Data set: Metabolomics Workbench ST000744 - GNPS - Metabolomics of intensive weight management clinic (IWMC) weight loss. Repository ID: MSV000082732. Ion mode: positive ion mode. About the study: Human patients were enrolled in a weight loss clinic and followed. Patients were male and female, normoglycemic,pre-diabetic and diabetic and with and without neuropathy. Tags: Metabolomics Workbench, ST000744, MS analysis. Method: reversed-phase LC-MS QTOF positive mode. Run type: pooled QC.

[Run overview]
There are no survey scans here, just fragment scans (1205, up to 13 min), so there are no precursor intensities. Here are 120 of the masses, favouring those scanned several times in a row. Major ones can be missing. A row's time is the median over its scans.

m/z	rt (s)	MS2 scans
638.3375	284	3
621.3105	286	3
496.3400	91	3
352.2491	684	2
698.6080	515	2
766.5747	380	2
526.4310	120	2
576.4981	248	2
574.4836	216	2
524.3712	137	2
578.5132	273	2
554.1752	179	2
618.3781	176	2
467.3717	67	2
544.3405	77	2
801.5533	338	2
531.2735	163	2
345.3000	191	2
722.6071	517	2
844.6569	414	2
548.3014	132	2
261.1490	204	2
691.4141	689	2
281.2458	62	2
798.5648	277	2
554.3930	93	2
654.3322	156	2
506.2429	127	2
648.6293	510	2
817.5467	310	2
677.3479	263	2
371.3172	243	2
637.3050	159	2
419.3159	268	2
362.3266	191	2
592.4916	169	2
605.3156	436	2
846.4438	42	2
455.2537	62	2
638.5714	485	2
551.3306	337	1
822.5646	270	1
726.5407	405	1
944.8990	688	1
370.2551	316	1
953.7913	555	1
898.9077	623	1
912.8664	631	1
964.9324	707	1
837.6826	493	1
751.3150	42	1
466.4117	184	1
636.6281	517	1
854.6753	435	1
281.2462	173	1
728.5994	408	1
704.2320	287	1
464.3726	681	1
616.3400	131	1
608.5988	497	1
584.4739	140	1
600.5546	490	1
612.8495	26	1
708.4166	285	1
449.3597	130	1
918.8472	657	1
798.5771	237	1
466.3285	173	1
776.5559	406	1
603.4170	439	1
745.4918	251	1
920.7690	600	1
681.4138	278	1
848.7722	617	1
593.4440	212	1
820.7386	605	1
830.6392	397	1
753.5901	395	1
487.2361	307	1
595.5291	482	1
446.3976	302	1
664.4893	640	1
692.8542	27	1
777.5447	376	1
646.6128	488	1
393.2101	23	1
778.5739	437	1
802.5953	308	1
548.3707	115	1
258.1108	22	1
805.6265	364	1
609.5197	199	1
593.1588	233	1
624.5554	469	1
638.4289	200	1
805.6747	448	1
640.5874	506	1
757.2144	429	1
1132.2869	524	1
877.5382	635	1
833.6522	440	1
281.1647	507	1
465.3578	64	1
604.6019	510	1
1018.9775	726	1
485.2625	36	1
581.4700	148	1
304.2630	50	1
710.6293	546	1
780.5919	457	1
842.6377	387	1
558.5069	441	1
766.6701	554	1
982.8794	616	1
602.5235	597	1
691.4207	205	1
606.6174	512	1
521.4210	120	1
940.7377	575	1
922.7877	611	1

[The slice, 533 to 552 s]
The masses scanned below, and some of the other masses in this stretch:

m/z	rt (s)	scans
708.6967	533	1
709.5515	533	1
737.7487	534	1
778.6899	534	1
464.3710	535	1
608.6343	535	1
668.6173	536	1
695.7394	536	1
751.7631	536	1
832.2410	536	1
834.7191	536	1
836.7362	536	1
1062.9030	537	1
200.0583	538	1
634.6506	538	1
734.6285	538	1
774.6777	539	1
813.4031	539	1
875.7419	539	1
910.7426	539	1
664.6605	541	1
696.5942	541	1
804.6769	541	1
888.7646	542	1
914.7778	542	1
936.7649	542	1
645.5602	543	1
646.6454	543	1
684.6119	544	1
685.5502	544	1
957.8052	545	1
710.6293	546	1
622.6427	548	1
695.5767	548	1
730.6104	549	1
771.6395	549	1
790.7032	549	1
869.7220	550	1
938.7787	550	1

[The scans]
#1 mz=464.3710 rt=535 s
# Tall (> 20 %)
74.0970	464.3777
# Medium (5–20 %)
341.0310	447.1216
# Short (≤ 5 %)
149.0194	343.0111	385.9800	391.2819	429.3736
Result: Small ions: 74.0970 C4H12N+. Ranked ion formulas (unconfirmed): C28H50NO4+, score 0.13. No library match.

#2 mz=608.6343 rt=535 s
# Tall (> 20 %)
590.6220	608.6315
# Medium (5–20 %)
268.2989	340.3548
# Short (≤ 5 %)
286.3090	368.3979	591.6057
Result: C40H82NO2+; most likely C40H81NO2 as [M+H]+. No structure assigned. Class: Fatty Acyls.
Annotated peaks: 268.2989 C18H38N+ | 286.3090 C18H40NO+ | 340.3548 C22H46NO+ | 590.6220 C40H80NO+ loss of H2O | 591.6057 C40H79O2+ loss of NH3 | 608.6315 C40H82NO2+ precursor

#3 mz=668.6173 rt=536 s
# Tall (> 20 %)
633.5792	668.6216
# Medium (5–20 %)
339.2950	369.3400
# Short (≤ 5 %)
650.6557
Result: C41H82NO5+; most likely C41H78O5 as [M+NH4]+. No structure assigned. Class: Glycerolipids. A better scan would help confirm this.
Annotated peaks: 633.5792 C41H77O4+ loss of H2O + NH3 | 668.6216 C41H82NO5+ precursor

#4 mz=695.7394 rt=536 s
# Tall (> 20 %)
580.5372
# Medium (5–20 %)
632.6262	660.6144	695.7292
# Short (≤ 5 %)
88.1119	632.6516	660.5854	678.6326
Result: Likely inorganic or metal-containing ion.

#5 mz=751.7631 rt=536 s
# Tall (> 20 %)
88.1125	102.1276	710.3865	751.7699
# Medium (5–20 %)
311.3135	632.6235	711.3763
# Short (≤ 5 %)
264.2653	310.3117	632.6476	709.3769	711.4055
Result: Small ions: 102.1276 C6H16N+, 88.1125 C5H14N+. Formula: undetermined. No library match.

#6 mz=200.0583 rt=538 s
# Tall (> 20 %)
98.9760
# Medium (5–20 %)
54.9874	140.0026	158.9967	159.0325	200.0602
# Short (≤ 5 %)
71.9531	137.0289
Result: Reads as calcium adduct ion (CaC7H14NO3+).

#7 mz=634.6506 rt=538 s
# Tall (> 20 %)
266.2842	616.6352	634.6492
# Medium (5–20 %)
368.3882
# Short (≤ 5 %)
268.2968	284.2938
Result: The ion is C42H84NO2+.
Annotated peaks: 266.2842 C18H36N+ | 284.2938 C18H38NO+ | 368.3882 C24H50NO+ | 616.6352 C42H82NO+ loss of H2O | 634.6492 C42H84NO2+ precursor

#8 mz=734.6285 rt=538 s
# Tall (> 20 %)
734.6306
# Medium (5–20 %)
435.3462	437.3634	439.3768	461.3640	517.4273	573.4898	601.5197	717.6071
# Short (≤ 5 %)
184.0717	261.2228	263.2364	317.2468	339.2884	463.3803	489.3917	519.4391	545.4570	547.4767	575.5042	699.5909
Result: Level 3: TG 42:3 | C45H80O6 | [M+NH4]+. Only the total of carbons and double bonds is known.
Annotated peaks: 261.2228 C18H29O+ | 263.2364 C18H31O+ | 317.2468 C21H33O2+ | 435.3462 C27H47O4+ | 437.3634 C27H49O4+ | 439.3768 C27H51O4+ | 461.3640 C29H49O4+ | 463.3803 C29H51O4+ | 489.3917 C31H53O4+ | 517.4273 C33H57O4+ | 519.4391 C33H59O4+ | 545.4570 C35H61O4+ | 573.4898 C37H65O4+ | 575.5042 C37H67O4+ | 601.5197 C39H69O4+ | 699.5909 C45H79O5+ loss of H2O + NH3 | 717.6071 C45H81O6+ loss of NH3 | 734.6306 C45H84NO6+ precursor

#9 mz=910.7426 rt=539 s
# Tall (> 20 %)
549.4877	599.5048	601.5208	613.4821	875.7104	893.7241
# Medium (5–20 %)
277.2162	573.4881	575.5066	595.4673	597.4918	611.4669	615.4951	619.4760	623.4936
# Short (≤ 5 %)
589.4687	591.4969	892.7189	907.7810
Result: C57H100NO7+; most likely C57H96O7 as [M+NH4]+. No structure assigned. Class: Glycerolipids.
Annotated peaks: 277.2162 C18H29O2+ | 549.4877 C35H65O4+ | 573.4881 C37H65O4+ | 595.4673 C39H63O4+ | 599.5048 C39H67O4+ | 601.5208 C39H69O4+ | 611.4669 C39H63O5+ | 613.4821 C39H65O5+ | 615.4951 C39H67O5+ | 875.7104 C57H95O6+ loss of H2O + NH3 | 893.7241 C57H97O7+ loss of NH3

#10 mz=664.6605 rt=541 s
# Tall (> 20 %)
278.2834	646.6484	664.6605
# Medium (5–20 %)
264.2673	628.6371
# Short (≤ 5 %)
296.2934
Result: C43H86NO3+; most likely C43H85NO3 as [M+H]+. No structure assigned. Class: Sphingolipids.
Annotated peaks: 264.2673 C18H34N+ | 278.2834 C19H36N+ | 296.2934 C19H38NO+ | 628.6371 C43H82NO+ loss of 2 H2O | 646.6484 C43H84NO2+ loss of H2O | 664.6605 C43H86NO3+ precursor

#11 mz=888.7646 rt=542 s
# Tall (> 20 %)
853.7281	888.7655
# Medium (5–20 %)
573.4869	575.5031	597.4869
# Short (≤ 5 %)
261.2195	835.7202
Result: C55H102NO7+; most likely C55H98O7 as [M+NH4]+. No structure assigned. Class: Glycerolipids.
Annotated peaks: 573.4869 C37H65O4+ | 575.5031 C37H67O4+ | 835.7202 C55H95O5+ loss of 2 H2O + NH3 | 853.7281 C55H97O6+ loss of H2O + NH3 | 888.7655 C55H102NO7+ precursor

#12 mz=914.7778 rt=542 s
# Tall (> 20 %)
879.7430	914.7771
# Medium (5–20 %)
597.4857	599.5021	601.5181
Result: Best ion formula, uncertain: C57H104NO7+.
Annotated peaks: 597.4857 C39H65O4+ | 599.5021 C39H67O4+ | 601.5181 C39H69O4+ | 879.7430 C57H99O6+ loss of H2O + NH3 | 914.7771 C57H104NO7+ precursor

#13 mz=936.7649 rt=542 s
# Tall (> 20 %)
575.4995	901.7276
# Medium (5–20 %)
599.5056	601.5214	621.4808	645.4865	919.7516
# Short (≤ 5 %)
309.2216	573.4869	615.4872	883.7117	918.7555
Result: The ion is C57H103NNaO7+. Another ion of the same compound would help confirm this.
Annotated peaks: 309.2216 C22H29O+ | 599.5056 C39H67O4+ | 601.5214 C39H69O4+ | 621.4808 C39H66NaO4+

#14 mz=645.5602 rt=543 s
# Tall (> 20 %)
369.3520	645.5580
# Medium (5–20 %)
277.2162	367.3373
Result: Tentatively the lipid CE 18:4 (C45H72O2, [M+H]+).
Annotated peaks: 277.2162 C18H29O2+ | 367.3373 C27H43+ | 369.3520 C27H45+ | 645.5580 C45H73O2+ precursor

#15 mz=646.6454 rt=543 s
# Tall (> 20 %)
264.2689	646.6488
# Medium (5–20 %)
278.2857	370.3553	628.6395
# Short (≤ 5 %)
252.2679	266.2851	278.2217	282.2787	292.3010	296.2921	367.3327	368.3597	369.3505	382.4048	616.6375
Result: Appears at about the same time as scan 10, and together they fit one molecule, C43H85NO3, as [M+H]+ there and [M+H-H2O]+ here. That would make the ion C43H84NO2+.
Annotated peaks: 252.2679 C17H34N+ | 264.2689 C18H34N+ | 266.2851 C18H36N+ | 278.2857 C19H36N+ | 282.2787 C18H36NO+ | 292.3010 C20H38N+ | 382.4048 C25H52NO+ | 616.6375 C42H82NO+ loss of CH2O | 628.6395 C43H82NO+ loss of H2O | 646.6488 C43H84NO2+ precursor

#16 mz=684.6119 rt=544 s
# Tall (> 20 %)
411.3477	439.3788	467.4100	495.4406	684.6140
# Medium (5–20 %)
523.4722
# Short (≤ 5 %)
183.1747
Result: [M+NH4]+ of TG 38:0, C41H78O6 (rule-based lipid annotation).
Annotated peaks: 411.3477 C25H47O4+ | 439.3788 C27H51O4+ | 467.4100 C29H55O4+ | 495.4406 C31H59O4+ | 523.4722 C33H63O4+ | 684.6140 C41H82NO6+ precursor

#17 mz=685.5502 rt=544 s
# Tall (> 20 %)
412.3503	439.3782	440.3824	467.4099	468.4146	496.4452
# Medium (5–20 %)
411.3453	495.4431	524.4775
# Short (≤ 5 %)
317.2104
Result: Best ion formula, uncertain: C45H74NaO3+. Another ion of the same compound would help confirm this. Much of the strong signal is not assigned to this ion.

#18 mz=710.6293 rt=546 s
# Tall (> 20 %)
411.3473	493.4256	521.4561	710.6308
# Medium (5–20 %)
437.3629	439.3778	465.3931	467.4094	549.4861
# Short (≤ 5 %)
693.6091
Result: triacylglycerol; TG 40:1; C43H80O6; [M+NH4]+.
Annotated peaks: 411.3473 C25H47O4+ | 437.3629 C27H49O4+ | 439.3778 C27H51O4+ | 465.3931 C29H53O4+ | 467.4094 C29H55O4+ | 493.4256 C31H57O4+ | 521.4561 C33H61O4+ | 549.4861 C35H65O4+ | 710.6308 C43H84NO6+ precursor

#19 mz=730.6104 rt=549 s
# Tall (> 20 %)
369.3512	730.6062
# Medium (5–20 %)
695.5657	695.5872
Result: Likely the lipid CE 22:6;O (C49H76O3, [M+NH4]+).
Annotated peaks: 369.3512 C27H45+ | 730.6062 C49H80NO3+ precursor

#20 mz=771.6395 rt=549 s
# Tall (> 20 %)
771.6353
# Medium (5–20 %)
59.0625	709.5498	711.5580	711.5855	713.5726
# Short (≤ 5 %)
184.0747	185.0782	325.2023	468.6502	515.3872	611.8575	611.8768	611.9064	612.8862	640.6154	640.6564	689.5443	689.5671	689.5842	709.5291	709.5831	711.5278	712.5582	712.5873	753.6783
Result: The ion is C51H83N2O3+. Another ion of the same compound would help confirm this.
Annotated peaks: 184.0747 C12H10NO+ | 515.3872 C36H51O2+ | 689.5671 C50H73O+ | 689.5842 C47H77O3+ loss of C4H6N2 | 709.5831 C49H75NO2+• | 711.5580 C48H73NO3+• | 711.5855 C48H75N2O2+ loss of C3H8O | 713.5726 C48H75NO3+• | 771.6353 C51H83N2O3+ precursor

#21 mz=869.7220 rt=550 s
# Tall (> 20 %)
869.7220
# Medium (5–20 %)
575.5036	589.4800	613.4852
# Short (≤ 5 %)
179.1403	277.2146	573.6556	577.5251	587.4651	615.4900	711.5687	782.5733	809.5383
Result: Best ion formula, uncertain: C55H97O7+.
Annotated peaks: 277.2146 C18H29O2+ | 575.5036 C37H67O4+ | 587.4651 C37H63O5+ | 589.4800 C37H65O5+ | 613.4852 C39H65O5+ | 869.7220 C55H97O7+ precursor

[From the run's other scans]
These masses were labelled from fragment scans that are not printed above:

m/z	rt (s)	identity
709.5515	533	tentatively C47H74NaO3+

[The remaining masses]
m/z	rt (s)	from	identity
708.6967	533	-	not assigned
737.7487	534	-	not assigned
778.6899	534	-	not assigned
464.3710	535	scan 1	not assigned
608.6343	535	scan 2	probably C40H81NO2 [M+H]+
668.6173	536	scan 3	probably C41H78O5 [M+NH4]+
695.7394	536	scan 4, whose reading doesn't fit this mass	not assigned
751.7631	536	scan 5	not assigned
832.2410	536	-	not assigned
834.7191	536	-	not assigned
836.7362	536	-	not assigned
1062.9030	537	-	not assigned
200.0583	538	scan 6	probably a calcium adduct ion
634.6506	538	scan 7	C42H84NO2+
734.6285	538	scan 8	TG 42:3, C45H80O6 [M+NH4]+
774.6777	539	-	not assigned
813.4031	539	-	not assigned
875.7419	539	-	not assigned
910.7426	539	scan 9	probably C57H96O7 [M+NH4]+
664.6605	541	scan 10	probably C43H85NO3 [M+H]+
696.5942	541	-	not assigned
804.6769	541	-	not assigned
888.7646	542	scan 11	probably C55H98O7 [M+NH4]+
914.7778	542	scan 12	tentatively C57H104NO7+
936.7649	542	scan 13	probably C57H103NNaO7+
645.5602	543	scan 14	tentatively CE 18:4, C45H72O2 [M+H]+
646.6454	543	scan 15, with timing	probably [M+H-H2O]+ of the molecule that gives 664.6605 (C43H85NO3)
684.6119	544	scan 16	TG 38:0, C41H78O6 [M+NH4]+
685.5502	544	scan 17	tentatively C45H74NaO3+ (the spectrum may be mixed)
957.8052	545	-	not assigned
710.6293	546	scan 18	TG 40:1, C43H80O6 [M+NH4]+
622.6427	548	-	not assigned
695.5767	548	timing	probably [M+H-H2O]+ of the molecule that gives 730.6104 (likely CE 22:6;O)
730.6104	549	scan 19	likely CE 22:6;O, C49H76O3 [M+NH4]+
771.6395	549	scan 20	probably C51H83N2O3+
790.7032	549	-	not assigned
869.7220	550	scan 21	tentatively C55H97O7+
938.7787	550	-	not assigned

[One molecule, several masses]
- At 541 s, 2 masses probably come from one molecule, C43H85NO3: 664.6605 [M+H]+ and 646.6454 [M+H-H2O]+.
- At 549 s, 2 masses probably come from one molecule, likely CE 22:6;O (C49H76O3): 730.6104 [M+NH4]+ and 695.5767 [M+H-H2O]+.